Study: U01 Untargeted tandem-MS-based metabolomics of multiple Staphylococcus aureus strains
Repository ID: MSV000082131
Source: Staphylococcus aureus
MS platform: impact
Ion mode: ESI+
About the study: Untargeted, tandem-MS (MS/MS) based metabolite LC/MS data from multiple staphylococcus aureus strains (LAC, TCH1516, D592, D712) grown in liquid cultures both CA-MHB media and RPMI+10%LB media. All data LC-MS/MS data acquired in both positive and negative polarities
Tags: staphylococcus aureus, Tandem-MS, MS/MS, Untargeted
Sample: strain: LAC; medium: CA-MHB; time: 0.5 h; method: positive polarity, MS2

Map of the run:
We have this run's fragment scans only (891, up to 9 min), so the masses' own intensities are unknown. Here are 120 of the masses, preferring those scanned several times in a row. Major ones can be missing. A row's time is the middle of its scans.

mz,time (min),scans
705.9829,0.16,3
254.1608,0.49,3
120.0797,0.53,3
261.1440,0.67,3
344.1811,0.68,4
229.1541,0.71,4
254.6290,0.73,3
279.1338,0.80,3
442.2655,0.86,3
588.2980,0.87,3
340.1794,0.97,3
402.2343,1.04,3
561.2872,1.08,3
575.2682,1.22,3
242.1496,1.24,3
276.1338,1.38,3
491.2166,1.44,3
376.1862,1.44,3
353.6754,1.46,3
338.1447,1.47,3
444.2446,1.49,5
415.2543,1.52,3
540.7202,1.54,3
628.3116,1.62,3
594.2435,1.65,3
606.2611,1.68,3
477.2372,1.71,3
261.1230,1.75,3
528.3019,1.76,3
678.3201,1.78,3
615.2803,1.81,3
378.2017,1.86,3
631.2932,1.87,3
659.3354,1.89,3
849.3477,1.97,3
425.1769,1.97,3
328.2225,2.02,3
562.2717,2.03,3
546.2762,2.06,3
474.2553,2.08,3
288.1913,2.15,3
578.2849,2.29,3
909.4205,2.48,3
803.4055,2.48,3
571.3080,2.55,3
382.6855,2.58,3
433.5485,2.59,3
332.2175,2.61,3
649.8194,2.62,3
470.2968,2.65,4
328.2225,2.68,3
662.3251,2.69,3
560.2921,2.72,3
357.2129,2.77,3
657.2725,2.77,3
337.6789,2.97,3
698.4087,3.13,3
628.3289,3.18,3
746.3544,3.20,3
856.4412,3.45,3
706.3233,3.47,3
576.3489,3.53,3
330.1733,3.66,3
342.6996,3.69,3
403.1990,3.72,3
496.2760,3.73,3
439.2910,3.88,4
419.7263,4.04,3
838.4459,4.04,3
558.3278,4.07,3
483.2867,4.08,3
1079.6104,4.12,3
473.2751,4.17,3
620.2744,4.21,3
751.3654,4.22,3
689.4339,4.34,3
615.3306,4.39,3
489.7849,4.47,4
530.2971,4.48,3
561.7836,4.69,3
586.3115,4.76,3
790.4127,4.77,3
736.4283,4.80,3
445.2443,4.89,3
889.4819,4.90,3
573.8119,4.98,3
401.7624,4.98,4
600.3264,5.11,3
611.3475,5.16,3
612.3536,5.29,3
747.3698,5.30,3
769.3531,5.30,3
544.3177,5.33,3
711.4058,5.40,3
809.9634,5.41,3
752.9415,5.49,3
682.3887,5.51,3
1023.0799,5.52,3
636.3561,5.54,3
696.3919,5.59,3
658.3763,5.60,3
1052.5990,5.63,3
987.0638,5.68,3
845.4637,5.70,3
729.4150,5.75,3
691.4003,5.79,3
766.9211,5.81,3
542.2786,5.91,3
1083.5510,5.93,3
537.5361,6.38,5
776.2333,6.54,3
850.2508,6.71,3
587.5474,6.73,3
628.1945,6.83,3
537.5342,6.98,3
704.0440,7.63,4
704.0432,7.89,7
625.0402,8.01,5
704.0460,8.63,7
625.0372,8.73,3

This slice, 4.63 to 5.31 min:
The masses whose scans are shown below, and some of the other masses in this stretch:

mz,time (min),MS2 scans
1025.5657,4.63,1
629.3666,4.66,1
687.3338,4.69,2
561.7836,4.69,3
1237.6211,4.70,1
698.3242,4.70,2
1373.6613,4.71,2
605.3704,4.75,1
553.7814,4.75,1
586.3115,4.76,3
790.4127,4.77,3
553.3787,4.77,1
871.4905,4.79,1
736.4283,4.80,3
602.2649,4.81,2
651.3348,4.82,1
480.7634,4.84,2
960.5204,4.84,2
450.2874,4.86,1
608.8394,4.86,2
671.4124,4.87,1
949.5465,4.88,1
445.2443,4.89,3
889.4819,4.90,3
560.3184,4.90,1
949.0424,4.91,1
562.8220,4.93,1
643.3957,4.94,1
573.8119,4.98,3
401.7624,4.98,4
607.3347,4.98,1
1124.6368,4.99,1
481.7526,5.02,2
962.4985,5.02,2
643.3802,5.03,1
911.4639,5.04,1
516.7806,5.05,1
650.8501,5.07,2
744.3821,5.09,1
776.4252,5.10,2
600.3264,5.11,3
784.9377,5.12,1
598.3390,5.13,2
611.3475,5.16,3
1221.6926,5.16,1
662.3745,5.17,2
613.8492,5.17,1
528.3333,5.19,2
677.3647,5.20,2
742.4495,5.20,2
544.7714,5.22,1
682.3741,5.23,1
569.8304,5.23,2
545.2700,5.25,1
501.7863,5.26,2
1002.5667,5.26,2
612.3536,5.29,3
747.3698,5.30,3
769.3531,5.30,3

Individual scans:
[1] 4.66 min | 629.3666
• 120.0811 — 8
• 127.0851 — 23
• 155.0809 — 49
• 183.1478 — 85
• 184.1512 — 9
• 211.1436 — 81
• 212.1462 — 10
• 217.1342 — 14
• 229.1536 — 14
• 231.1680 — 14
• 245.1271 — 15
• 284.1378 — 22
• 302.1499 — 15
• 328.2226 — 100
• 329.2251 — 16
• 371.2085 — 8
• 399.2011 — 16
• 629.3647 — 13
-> [M+H]+ of C32H48N6O7; a weak lead is CCC(C)C(NC(=O)C1CCCN1C(=O)C(Cc1ccccc1)NC(=O)C1CCCN1C(=O)CN)C(=O)NC(C(=O)O)C(C)C or something close to it. Estimated probability 0.52. Class: Polypeptides.
Annotated peaks:
  m/z 629.3647 precursor
  m/z 399.2011 C21H27N4O4+
  m/z 371.2085 C20H27N4O3+
  m/z 284.1378 C16H18N3O2+
  m/z 245.1271 C14H17N2O2+
  m/z 231.1680 C11H23N2O3+
  m/z 229.1536 C11H21N2O3+
  m/z 217.1342 C13H17N2O+
  m/z 211.1436 C11H19N2O2+
  m/z 183.1478 C10H19N2O+
  m/z 155.0809 C7H11N2O2+
  m/z 127.0851 C6H11N2O+
  m/z 120.0811 C8H10N+
Structure candidates for C32H48N6O7 [M+H]+, most likely first:
  CCC(C)C(NC(=O)C1CCCN1C(=O)C(Cc1ccccc1)NC(=O)C1CCCN1C(=O)CN)C(=O)NC(C(=O)O)C(C)C, p=42%
  CC(C)CC(NC(=O)C1CCCN1C(=O)C(Cc1ccccc1)NC(=O)C1CCCN1C(=O)CN)C(=O)NC(C(=O)O)C(C)C (in silico), p=7%
  not listed, p=51%

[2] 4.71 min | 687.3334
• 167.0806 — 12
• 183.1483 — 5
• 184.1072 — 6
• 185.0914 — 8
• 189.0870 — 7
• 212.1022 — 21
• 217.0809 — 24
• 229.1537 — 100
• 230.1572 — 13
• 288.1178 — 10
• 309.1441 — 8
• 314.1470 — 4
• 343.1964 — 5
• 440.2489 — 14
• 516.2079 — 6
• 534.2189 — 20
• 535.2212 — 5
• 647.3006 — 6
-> No formula scored well. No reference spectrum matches.

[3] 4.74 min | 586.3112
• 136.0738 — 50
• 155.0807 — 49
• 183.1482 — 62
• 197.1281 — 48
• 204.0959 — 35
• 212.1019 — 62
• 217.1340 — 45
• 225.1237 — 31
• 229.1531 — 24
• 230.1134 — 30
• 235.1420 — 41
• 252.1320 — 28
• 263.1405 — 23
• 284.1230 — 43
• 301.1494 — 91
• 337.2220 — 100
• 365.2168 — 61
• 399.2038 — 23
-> Best ion formula, uncertain: C26H44N5O10+. The call may need more than this one scan. Estimated probability 0.53.
Annotated peaks:
  m/z 399.2038 C14H31N4O9+
  m/z 284.1230 C12H18N3O5+
  m/z 263.1405 C19H19O+
  m/z 252.1320 C12H18N3O3+
  m/z 235.1420 C13H19N2O2+
  m/z 230.1134 C9H16N3O4+
  m/z 229.1531 C11H21N2O3+
  m/z 225.1237 C11H17N2O3+
  m/z 217.1340 C13H17N2O+
  m/z 212.1019 C9H14N3O3+
  m/z 204.0959 C7H14N3O4+
  m/z 197.1281 C10H17N2O2+
  m/z 183.1482 C10H19N2O+
  m/z 155.0807 C7H11N2O2+

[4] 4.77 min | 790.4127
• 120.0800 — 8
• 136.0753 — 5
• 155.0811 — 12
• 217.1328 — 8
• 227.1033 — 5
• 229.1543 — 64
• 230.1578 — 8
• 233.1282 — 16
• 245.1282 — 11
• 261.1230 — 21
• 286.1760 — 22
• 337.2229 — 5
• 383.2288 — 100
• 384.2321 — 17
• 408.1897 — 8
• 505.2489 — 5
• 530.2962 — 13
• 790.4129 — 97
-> Likely CCC(C)C(NC(=O)C1CCCN1C(=O)CNC(=O)C1CCCN1C(=O)C(Cc1ccccc1)NC(=O)C1CCCN1C(=O)C(N)Cc1ccc(O)cc1)C(=O)O or a close isomer (C41H55N7O9, [M+H]+). Estimated probability 0.72.
Annotated peaks:
  m/z 790.4129 precursor
  m/z 261.1230 C14H17N2O3+
  m/z 245.1282 C14H17N2O2+
  m/z 233.1282 C13H17N2O2+
  m/z 229.1543 C11H21N2O3+
  m/z 217.1328 C13H17N2O+
  m/z 155.0811 C7H11N2O2+
  m/z 136.0753 C8H10NO+
  m/z 120.0800 C8H10N+

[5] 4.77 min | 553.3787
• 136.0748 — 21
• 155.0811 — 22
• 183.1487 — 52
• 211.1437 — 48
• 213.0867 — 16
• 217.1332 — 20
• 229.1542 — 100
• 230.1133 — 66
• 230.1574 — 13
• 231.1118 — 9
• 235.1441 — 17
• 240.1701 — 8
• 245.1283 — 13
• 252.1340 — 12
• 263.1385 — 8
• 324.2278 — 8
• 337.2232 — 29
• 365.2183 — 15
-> C28H50N5O6+; most likely C28H49N5O6 as [M+H]+. No structure assigned. What was isolated is the M+1 isotope of that ion. Estimated probability 0.83.

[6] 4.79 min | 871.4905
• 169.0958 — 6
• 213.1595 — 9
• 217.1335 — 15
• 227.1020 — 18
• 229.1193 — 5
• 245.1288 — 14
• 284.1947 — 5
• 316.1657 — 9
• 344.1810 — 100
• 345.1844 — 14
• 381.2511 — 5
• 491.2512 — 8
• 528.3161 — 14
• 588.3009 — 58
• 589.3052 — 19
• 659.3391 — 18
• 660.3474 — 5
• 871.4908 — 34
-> C43H67N8O11+; most likely C43H66N8O11 as [M+H]+. No structure assigned. Estimated probability 0.76.
Annotated peaks:
  m/z 871.4908 precursor
  m/z 284.1947 C14H26N3O3+
  m/z 217.1335 C13H17N2O+
  m/z 213.1595 C11H21N2O2+
  m/z 169.0958 C8H13N2O2+

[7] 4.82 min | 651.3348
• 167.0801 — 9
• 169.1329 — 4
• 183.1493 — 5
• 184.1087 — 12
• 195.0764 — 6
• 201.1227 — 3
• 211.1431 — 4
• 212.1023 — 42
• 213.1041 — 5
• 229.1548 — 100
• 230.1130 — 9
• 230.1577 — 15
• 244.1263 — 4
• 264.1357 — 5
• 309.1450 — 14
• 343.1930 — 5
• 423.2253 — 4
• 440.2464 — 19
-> C30H47N6O10+; most likely C30H46N6O10 as [M+H]+. No structure assigned. A better scan would help confirm this. Estimated probability 0.88.
Annotated peaks:
  m/z 264.1357 C18H18NO+
  m/z 230.1130 C9H16N3O4+
  m/z 229.1548 C11H21N2O3+
  m/z 212.1023 C9H14N3O3+
  m/z 195.0764 C9H11N2O3+
  m/z 183.1493 C10H19N2O+
  m/z 169.1329 C9H17N2O+
  m/z 167.0801 C8H11N2O2+

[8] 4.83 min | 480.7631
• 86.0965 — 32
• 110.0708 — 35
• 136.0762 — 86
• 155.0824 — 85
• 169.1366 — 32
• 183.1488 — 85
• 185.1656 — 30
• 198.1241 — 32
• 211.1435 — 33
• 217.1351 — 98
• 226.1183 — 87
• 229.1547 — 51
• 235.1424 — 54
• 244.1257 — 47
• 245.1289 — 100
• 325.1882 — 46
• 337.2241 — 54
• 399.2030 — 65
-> Small ions: 136.0762 C8H10NO+, 86.0965 C5H12N+. No formula scored well. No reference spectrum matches.

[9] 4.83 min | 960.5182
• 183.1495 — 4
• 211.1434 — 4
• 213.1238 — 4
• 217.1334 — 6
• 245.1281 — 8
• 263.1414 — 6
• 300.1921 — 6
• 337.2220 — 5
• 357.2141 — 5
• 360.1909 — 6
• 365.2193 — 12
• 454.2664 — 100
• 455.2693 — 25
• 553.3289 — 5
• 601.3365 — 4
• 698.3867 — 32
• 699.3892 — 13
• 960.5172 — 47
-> C49H70N9O11+; most likely C49H69N9O11 as [M+H]+. No structure assigned. Estimated probability 0.87.
Annotated peaks:
  m/z 960.5172 precursor
  m/z 263.1414 C19H19O+
  m/z 245.1281 C14H17N2O2+
  m/z 217.1334 C13H17N2O+

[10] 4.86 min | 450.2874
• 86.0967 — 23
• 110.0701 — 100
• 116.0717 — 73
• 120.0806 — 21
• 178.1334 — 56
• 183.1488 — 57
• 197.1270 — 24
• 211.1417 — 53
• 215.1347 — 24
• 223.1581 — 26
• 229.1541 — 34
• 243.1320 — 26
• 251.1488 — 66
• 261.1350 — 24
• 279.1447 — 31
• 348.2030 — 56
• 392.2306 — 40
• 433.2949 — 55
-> Small ions: 120.0806 C8H10N+, 86.0967 C5H12N+. No formula scored well. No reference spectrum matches.

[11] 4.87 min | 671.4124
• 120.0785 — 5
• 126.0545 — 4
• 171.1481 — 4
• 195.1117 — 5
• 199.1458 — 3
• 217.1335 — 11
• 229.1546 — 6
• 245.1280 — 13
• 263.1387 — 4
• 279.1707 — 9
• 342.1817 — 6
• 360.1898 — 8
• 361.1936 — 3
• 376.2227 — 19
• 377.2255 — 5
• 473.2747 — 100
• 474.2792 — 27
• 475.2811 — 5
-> [M+H]+ of C35H54N6O7; a weak lead is CC(C)CC(NC(=O)C(Cc1ccccc1)NC(=O)C1CCCN1C(=O)C1CCCN1C(=O)C(NC(=O)C(N)C(C)C)C(C)C)C(=O)O or something close to it. Estimated probability 0.58. Class: Polypeptides.
Annotated peaks:
  m/z 473.2747 C25H37N4O5+
  m/z 360.1898 C19H26N3O4+
  m/z 245.1280 C14H17N2O2+
  m/z 229.1546 C11H21N2O3+
  m/z 217.1335 C13H17N2O+
  m/z 195.1117 C10H15N2O2+
  m/z 171.1481 C9H19N2O+

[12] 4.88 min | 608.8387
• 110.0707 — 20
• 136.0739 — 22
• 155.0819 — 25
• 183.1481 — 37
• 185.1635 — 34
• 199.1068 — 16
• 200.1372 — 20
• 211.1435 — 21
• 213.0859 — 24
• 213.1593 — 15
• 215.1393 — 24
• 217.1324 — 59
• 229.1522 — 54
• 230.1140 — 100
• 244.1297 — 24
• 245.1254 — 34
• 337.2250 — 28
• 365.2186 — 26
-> No formula scored well. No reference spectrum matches.

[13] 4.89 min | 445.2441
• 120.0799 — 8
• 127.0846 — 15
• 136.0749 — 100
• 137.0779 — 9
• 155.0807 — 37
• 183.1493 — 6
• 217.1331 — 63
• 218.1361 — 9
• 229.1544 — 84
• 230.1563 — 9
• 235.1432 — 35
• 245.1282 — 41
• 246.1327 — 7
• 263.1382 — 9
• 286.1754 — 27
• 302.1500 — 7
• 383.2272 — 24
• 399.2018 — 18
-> Neutral losses: C2H6O to 399.2018. Formula candidates: C23H33N4O5+ 0.12. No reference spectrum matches.

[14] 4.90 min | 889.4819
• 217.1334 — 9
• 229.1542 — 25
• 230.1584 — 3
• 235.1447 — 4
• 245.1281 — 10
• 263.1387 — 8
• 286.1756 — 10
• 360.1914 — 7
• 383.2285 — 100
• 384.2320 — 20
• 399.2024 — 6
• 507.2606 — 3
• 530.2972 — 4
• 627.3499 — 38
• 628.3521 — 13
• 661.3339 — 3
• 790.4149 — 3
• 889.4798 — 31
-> [M+H]+ of C46H64N8O10; a weak lead is CCC(C)C(NC(=O)C1CCCN1C(=O)CNC(=O)C1CCCN1C(=O)C(Cc1ccccc1)NC(=O)C1CCCN1C(=O)C(Cc1ccc(O)cc1)NC(=O)C(N)C(C)C)C(=O)O or something close to it. Estimated probability 0.51. Class: Carboxylic acids and derivatives.
Annotated peaks:
  m/z 889.4798 precursor
  m/z 263.1387 C14H19N2O3+
  m/z 245.1281 C14H17N2O2+
  m/z 229.1542 C11H21N2O3+
  m/z 217.1334 C13H17N2O+
Structure candidates for C46H64N8O10 [M+H]+, most likely first:
  CCC(C)C(NC(=O)C1CCCN1C(=O)CNC(=O)C1CCCN1C(=O)C(Cc1ccccc1)NC(=O)C1CCCN1C(=O)C(Cc1ccc(O)cc1)NC(=O)C(N)C(C)C)C(=O)O, p=38%
  not listed, p=62%

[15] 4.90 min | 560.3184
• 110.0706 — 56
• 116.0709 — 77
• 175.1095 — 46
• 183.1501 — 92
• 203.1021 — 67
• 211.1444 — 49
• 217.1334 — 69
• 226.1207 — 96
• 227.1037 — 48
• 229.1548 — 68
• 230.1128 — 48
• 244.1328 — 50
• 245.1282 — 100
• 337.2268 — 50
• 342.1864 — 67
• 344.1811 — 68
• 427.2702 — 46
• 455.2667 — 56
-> Small ions: 116.0709 C5H10NO2+. No formula scored well. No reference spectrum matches.

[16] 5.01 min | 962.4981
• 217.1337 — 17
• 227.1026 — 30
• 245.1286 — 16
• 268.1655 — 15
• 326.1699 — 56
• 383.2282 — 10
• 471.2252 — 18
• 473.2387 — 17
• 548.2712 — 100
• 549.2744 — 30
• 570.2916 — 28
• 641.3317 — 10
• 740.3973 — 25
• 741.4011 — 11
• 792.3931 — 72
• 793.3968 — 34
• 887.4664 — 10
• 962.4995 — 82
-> C48H68N9O12+; most likely C48H67N9O12 as [M+H]+. No structure assigned. Estimated probability 0.85. Class: Carboxylic acids and derivatives.
Annotated peaks:
  m/z 962.4995 precursor
  m/z 887.4664 C46H63N8O10+ (C2H5NO2 lost)
  m/z 217.1337 C13H17N2O+
Structure candidates for C48H67N9O12 [M+H]+, most likely first:
  CC(NC(=O)C(N)C(C)C)C(=O)N1CCCC1C(=O)NC(Cc1ccccc1)C(=O)N1CCCC1C(=O)NC(CCC(=O)O)C(=O)NC(C(=O)NC(Cc1ccccc1)C(=O)NCC(=O)O)C(C)C (in silico), p=14%
  not listed, p=86%

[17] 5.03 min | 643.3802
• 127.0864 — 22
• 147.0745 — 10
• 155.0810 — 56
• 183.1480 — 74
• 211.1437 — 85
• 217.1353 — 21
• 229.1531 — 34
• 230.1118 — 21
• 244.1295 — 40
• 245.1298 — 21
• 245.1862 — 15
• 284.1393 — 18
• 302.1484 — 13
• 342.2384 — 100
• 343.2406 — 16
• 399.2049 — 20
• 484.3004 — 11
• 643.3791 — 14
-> [M+H]+ of C33H50N6O7; a weak lead is CCC(C)C(NC(=O)C1CCCN1C(=O)C(Cc1ccccc1)NC(=O)C1CCCN1C(=O)CN)C(=O)NC(CC(C)C)C(=O)O or something close to it. Estimated probability 0.50. Class: Polypeptides.
Annotated peaks:
  m/z 643.3791 precursor
  m/z 302.1484 C16H20N3O3+
  m/z 245.1862 C12H25N2O3+
  m/z 245.1298 C19H17+
  m/z 230.1118 C9H16N3O4+
  m/z 229.1531 C11H21N2O3+
  m/z 211.1437 C11H19N2O2+
  m/z 183.1480 C10H19N2O+
  m/z 155.0810 C7H11N2O2+
  m/z 127.0864 C6H11N2O+
Structure candidates for C33H50N6O7 [M+H]+, most likely first:
  CCC(C)C(NC(=O)C1CCCN1C(=O)C(Cc1ccccc1)NC(=O)C1CCCN1C(=O)CN)C(=O)NC(CC(C)C)C(=O)O, p=10%
  CCC(C)C(NC(=O)C(NC(=O)C1CCCN1C(=O)C(Cc1ccccc1)NC(=O)C1CCCN1C(=O)CN)C(C)CC)C(=O)O, p=8%
  not listed, p=82%

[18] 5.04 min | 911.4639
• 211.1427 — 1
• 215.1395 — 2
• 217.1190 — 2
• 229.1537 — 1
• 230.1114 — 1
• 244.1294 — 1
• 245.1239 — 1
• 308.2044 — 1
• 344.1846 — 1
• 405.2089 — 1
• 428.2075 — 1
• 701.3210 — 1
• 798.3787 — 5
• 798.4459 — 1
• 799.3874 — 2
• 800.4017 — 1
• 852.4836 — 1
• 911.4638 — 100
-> C46H64N8NaO10+; most likely C46H64N8O10 as [M+Na]+. No structure assigned. Estimated probability 0.86. Class: Carboxylic acids and derivatives. Another ion of the same compound would help confirm this.
Annotated peaks:
  m/z 911.4638 precursor
  m/z 211.1427 C11H19N2O2+

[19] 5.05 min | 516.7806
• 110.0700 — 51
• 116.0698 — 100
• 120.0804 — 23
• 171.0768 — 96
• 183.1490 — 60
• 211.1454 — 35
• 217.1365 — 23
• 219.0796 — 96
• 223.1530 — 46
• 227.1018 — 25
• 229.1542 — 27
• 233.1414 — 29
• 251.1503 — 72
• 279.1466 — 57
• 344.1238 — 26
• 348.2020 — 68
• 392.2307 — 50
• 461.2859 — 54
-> Small ions: 120.0804 C8H10N+, 116.0698 C5H10NO2+. No formula scored well. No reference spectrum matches.

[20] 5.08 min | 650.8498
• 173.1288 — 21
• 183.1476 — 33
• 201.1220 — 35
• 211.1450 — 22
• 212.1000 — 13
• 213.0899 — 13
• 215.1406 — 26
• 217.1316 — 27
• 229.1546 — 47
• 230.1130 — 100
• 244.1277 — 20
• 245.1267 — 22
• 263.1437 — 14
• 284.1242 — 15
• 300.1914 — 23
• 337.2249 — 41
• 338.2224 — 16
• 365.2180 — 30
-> No formula scored well. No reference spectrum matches.

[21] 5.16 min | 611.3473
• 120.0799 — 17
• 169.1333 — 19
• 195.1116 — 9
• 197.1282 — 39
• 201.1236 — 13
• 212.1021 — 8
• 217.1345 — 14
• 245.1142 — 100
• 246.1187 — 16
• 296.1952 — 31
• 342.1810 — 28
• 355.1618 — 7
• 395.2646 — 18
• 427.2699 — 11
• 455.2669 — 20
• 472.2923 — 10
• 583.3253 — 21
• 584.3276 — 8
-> Small ions: 120.0799 C8H10N+. No formula scored well. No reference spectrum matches.

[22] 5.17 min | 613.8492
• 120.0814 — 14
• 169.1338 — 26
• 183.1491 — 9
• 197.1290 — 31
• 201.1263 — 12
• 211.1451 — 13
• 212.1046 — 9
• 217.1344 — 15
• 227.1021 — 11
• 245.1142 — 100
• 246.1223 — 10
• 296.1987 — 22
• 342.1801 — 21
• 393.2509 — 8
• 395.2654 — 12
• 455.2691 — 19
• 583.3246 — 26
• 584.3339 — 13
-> Small ions: 169.1338 C9H17N2O+, 120.0814 C8H10N+. No formula scored well. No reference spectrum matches.

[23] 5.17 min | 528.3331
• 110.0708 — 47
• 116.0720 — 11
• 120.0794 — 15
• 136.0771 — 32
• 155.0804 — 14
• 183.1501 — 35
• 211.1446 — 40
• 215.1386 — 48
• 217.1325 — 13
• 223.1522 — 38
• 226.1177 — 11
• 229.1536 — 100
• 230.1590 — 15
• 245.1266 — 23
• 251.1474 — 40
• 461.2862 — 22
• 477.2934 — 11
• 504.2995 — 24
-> No formula scored well. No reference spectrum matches.

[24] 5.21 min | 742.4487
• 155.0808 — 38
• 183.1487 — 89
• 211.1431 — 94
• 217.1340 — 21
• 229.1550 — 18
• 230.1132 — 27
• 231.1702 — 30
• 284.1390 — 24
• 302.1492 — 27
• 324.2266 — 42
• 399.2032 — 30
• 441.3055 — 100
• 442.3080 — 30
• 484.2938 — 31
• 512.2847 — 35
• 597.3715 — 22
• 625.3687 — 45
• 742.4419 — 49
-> [M+H]+ of C38H59N7O8; a weak lead is CCC(C)C(NC(=O)C(NC(=O)C1CCCN1C(=O)C(Cc1ccccc1)NC(=O)C1CCCN1C(=O)CN)C(C)CC)C(=O)NC(C(=O)O)C(C)C or something close to it. Estimated probability 0.52. Class: Polypeptides. A better scan would help confirm this.
Annotated peaks:
  m/z 742.4419 precursor
  m/z 324.2266 C17H30N3O3+
  m/z 302.1492 C16H20N3O3+
  m/z 284.1390 C16H18N3O2+
  m/z 231.1702 C11H23N2O3+
  m/z 229.1550 C11H21N2O3+
  m/z 217.1340 C13H17N2O+
  m/z 211.1431 C11H19N2O2+
  m/z 183.1487 C10H19N2O+
  m/z 155.0808 C7H11N2O2+
Structure candidates for C38H59N7O8 [M+H]+, most likely first:
  CCC(C)C(NC(=O)C(NC(=O)C1CCCN1C(=O)C(Cc1ccccc1)NC(=O)C1CCCN1C(=O)CN)C(C)CC)C(=O)NC(C(=O)O)C(C)C, p=38%
  CCC(C)C(NC(=O)C1CCCN1C(=O)C(Cc1ccccc1)NC(=O)C1CCCN1C(=O)CN)C(=O)NC(CC(C)C)C(=O)NC(C(=O)O)C(C)C, p=11%
  not listed, p=51%

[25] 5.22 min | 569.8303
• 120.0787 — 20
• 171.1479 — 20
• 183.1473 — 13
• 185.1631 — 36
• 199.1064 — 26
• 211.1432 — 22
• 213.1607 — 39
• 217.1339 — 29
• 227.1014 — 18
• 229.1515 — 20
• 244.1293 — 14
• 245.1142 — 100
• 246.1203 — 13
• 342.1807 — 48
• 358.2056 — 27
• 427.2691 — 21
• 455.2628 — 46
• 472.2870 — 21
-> No formula scored well. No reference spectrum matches.

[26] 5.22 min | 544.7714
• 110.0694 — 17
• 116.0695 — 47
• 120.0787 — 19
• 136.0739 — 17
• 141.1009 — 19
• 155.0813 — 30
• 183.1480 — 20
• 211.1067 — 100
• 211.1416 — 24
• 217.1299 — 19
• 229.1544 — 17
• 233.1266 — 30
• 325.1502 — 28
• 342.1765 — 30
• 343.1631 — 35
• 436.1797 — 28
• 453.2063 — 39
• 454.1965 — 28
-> Small ions: 116.0695 C5H10NO2+. No formula scored well. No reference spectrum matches.

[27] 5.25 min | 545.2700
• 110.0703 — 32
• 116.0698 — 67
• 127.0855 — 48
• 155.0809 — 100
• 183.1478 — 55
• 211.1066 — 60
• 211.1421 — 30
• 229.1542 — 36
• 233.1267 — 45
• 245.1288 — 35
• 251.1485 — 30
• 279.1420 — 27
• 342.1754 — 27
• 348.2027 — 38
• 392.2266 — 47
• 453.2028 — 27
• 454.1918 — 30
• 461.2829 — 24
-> Small ions: 116.0698 C5H10NO2+. No formula scored well. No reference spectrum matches.

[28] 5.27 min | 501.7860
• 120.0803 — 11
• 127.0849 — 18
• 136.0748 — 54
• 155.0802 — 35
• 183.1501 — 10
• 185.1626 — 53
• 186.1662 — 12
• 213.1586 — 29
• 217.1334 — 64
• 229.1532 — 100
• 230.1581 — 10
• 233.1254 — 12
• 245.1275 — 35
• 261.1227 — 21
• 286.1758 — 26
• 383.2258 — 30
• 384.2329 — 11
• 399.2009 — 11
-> Small ions: 120.0803 C8H10N+. No formula scored well. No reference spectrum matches.

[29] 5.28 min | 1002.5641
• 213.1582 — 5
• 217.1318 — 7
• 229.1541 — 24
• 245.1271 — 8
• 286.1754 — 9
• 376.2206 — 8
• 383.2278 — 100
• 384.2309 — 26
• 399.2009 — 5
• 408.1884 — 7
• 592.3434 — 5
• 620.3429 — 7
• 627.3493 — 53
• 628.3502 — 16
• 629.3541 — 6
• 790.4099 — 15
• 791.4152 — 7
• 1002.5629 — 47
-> C52H76N9O11+; most likely C52H75N9O11 as [M+H]+. No structure assigned. Estimated probability 0.88.
Annotated peaks:
  m/z 1002.5629 precursor
  m/z 245.1271 C14H17N2O2+
  m/z 229.1541 C11H21N2O3+
  m/z 217.1318 C13H17N2O+
  m/z 213.1582 C11H21N2O2+

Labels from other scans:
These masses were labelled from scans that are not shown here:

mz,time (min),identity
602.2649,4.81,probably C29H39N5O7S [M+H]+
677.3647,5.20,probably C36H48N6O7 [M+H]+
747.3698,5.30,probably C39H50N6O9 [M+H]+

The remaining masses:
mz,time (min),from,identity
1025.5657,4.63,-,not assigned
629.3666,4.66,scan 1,"tentatively CCC(C)C(NC(=O)C1CCCN1C(=O)C(Cc1ccccc1)NC(=O)C1CCCN1C(=O)CN)C(=O)NC(C(=O)O)C(C)C or an isomer, C32H48N6O7 [M+H]+"
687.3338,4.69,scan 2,not assigned
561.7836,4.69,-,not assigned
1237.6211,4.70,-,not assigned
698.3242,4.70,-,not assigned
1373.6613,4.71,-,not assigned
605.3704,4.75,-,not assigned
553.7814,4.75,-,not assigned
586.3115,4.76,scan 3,tentatively C26H44N5O10+
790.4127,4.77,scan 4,"likely CCC(C)C(NC(=O)C1CCCN1C(=O)CNC(=O)C1CCCN1C(=O)C(Cc1ccccc1)NC(=O)C1CCCN1C(=O)C(N)Cc1ccc(O)cc1)C(=O)O or an isomer, C41H55N7O9 [M+H]+"
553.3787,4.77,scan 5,perhaps an isotope peak of C28H50N5O6+
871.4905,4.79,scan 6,probably C43H66N8O11 [M+H]+
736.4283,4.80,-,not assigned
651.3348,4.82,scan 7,probably C30H46N6O10 [M+H]+
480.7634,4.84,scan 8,not assigned
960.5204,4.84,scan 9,probably C49H69N9O11 [M+H]+
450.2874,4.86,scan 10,not assigned
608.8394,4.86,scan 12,not assigned
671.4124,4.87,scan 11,"tentatively CC(C)CC(NC(=O)C(Cc1ccccc1)NC(=O)C1CCCN1C(=O)C1CCCN1C(=O)C(NC(=O)C(N)C(C)C)C(C)C)C(=O)O or an isomer, C35H54N6O7 [M+H]+"
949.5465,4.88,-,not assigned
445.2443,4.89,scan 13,not assigned
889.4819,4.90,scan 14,"tentatively CCC(C)C(NC(=O)C1CCCN1C(=O)CNC(=O)C1CCCN1C(=O)C(Cc1ccccc1)NC(=O)C1CCCN1C(=O)C(Cc1ccc(O)cc1)NC(=O)C(N)C(C)C)C(=O)O or an isomer, C46H64N8O10 [M+H]+"
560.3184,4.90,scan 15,not assigned
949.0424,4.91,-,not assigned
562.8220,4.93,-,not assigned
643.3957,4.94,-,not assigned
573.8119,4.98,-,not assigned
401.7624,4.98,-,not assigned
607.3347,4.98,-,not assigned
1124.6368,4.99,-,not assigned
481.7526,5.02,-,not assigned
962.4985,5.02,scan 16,probably C48H67N9O12 [M+H]+
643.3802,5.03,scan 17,"tentatively CCC(C)C(NC(=O)C1CCCN1C(=O)C(Cc1ccccc1)NC(=O)C1CCCN1C(=O)CN)C(=O)NC(CC(C)C)C(=O)O or an isomer, C33H50N6O7 [M+H]+"
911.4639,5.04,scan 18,probably C46H64N8O10 [M+Na]+
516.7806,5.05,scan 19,not assigned
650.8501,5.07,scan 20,not assigned
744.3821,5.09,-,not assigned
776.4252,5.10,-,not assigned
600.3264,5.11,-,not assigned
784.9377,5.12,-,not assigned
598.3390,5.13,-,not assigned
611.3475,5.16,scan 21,not assigned
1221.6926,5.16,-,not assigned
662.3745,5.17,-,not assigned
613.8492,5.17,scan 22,not assigned
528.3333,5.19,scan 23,not assigned
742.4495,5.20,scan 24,"tentatively CCC(C)C(NC(=O)C(NC(=O)C1CCCN1C(=O)C(Cc1ccccc1)NC(=O)C1CCCN1C(=O)CN)C(C)CC)C(=O)NC(C(=O)O)C(C)C or an isomer, C38H59N7O8 [M+H]+"
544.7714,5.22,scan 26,not assigned
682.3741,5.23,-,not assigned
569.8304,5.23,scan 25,not assigned
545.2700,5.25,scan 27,not assigned
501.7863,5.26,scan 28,not assigned
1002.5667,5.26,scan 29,probably C52H75N9O11 [M+H]+
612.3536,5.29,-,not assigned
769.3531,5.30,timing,probably [M+Na]+ of the molecule that gives 747.3698 (C39H50N6O9)

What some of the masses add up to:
- At 5.30 min, 2 masses probably come from one molecule, C39H50N6O9: 747.3698 [M+H]+ and 769.3531 [M+Na]+.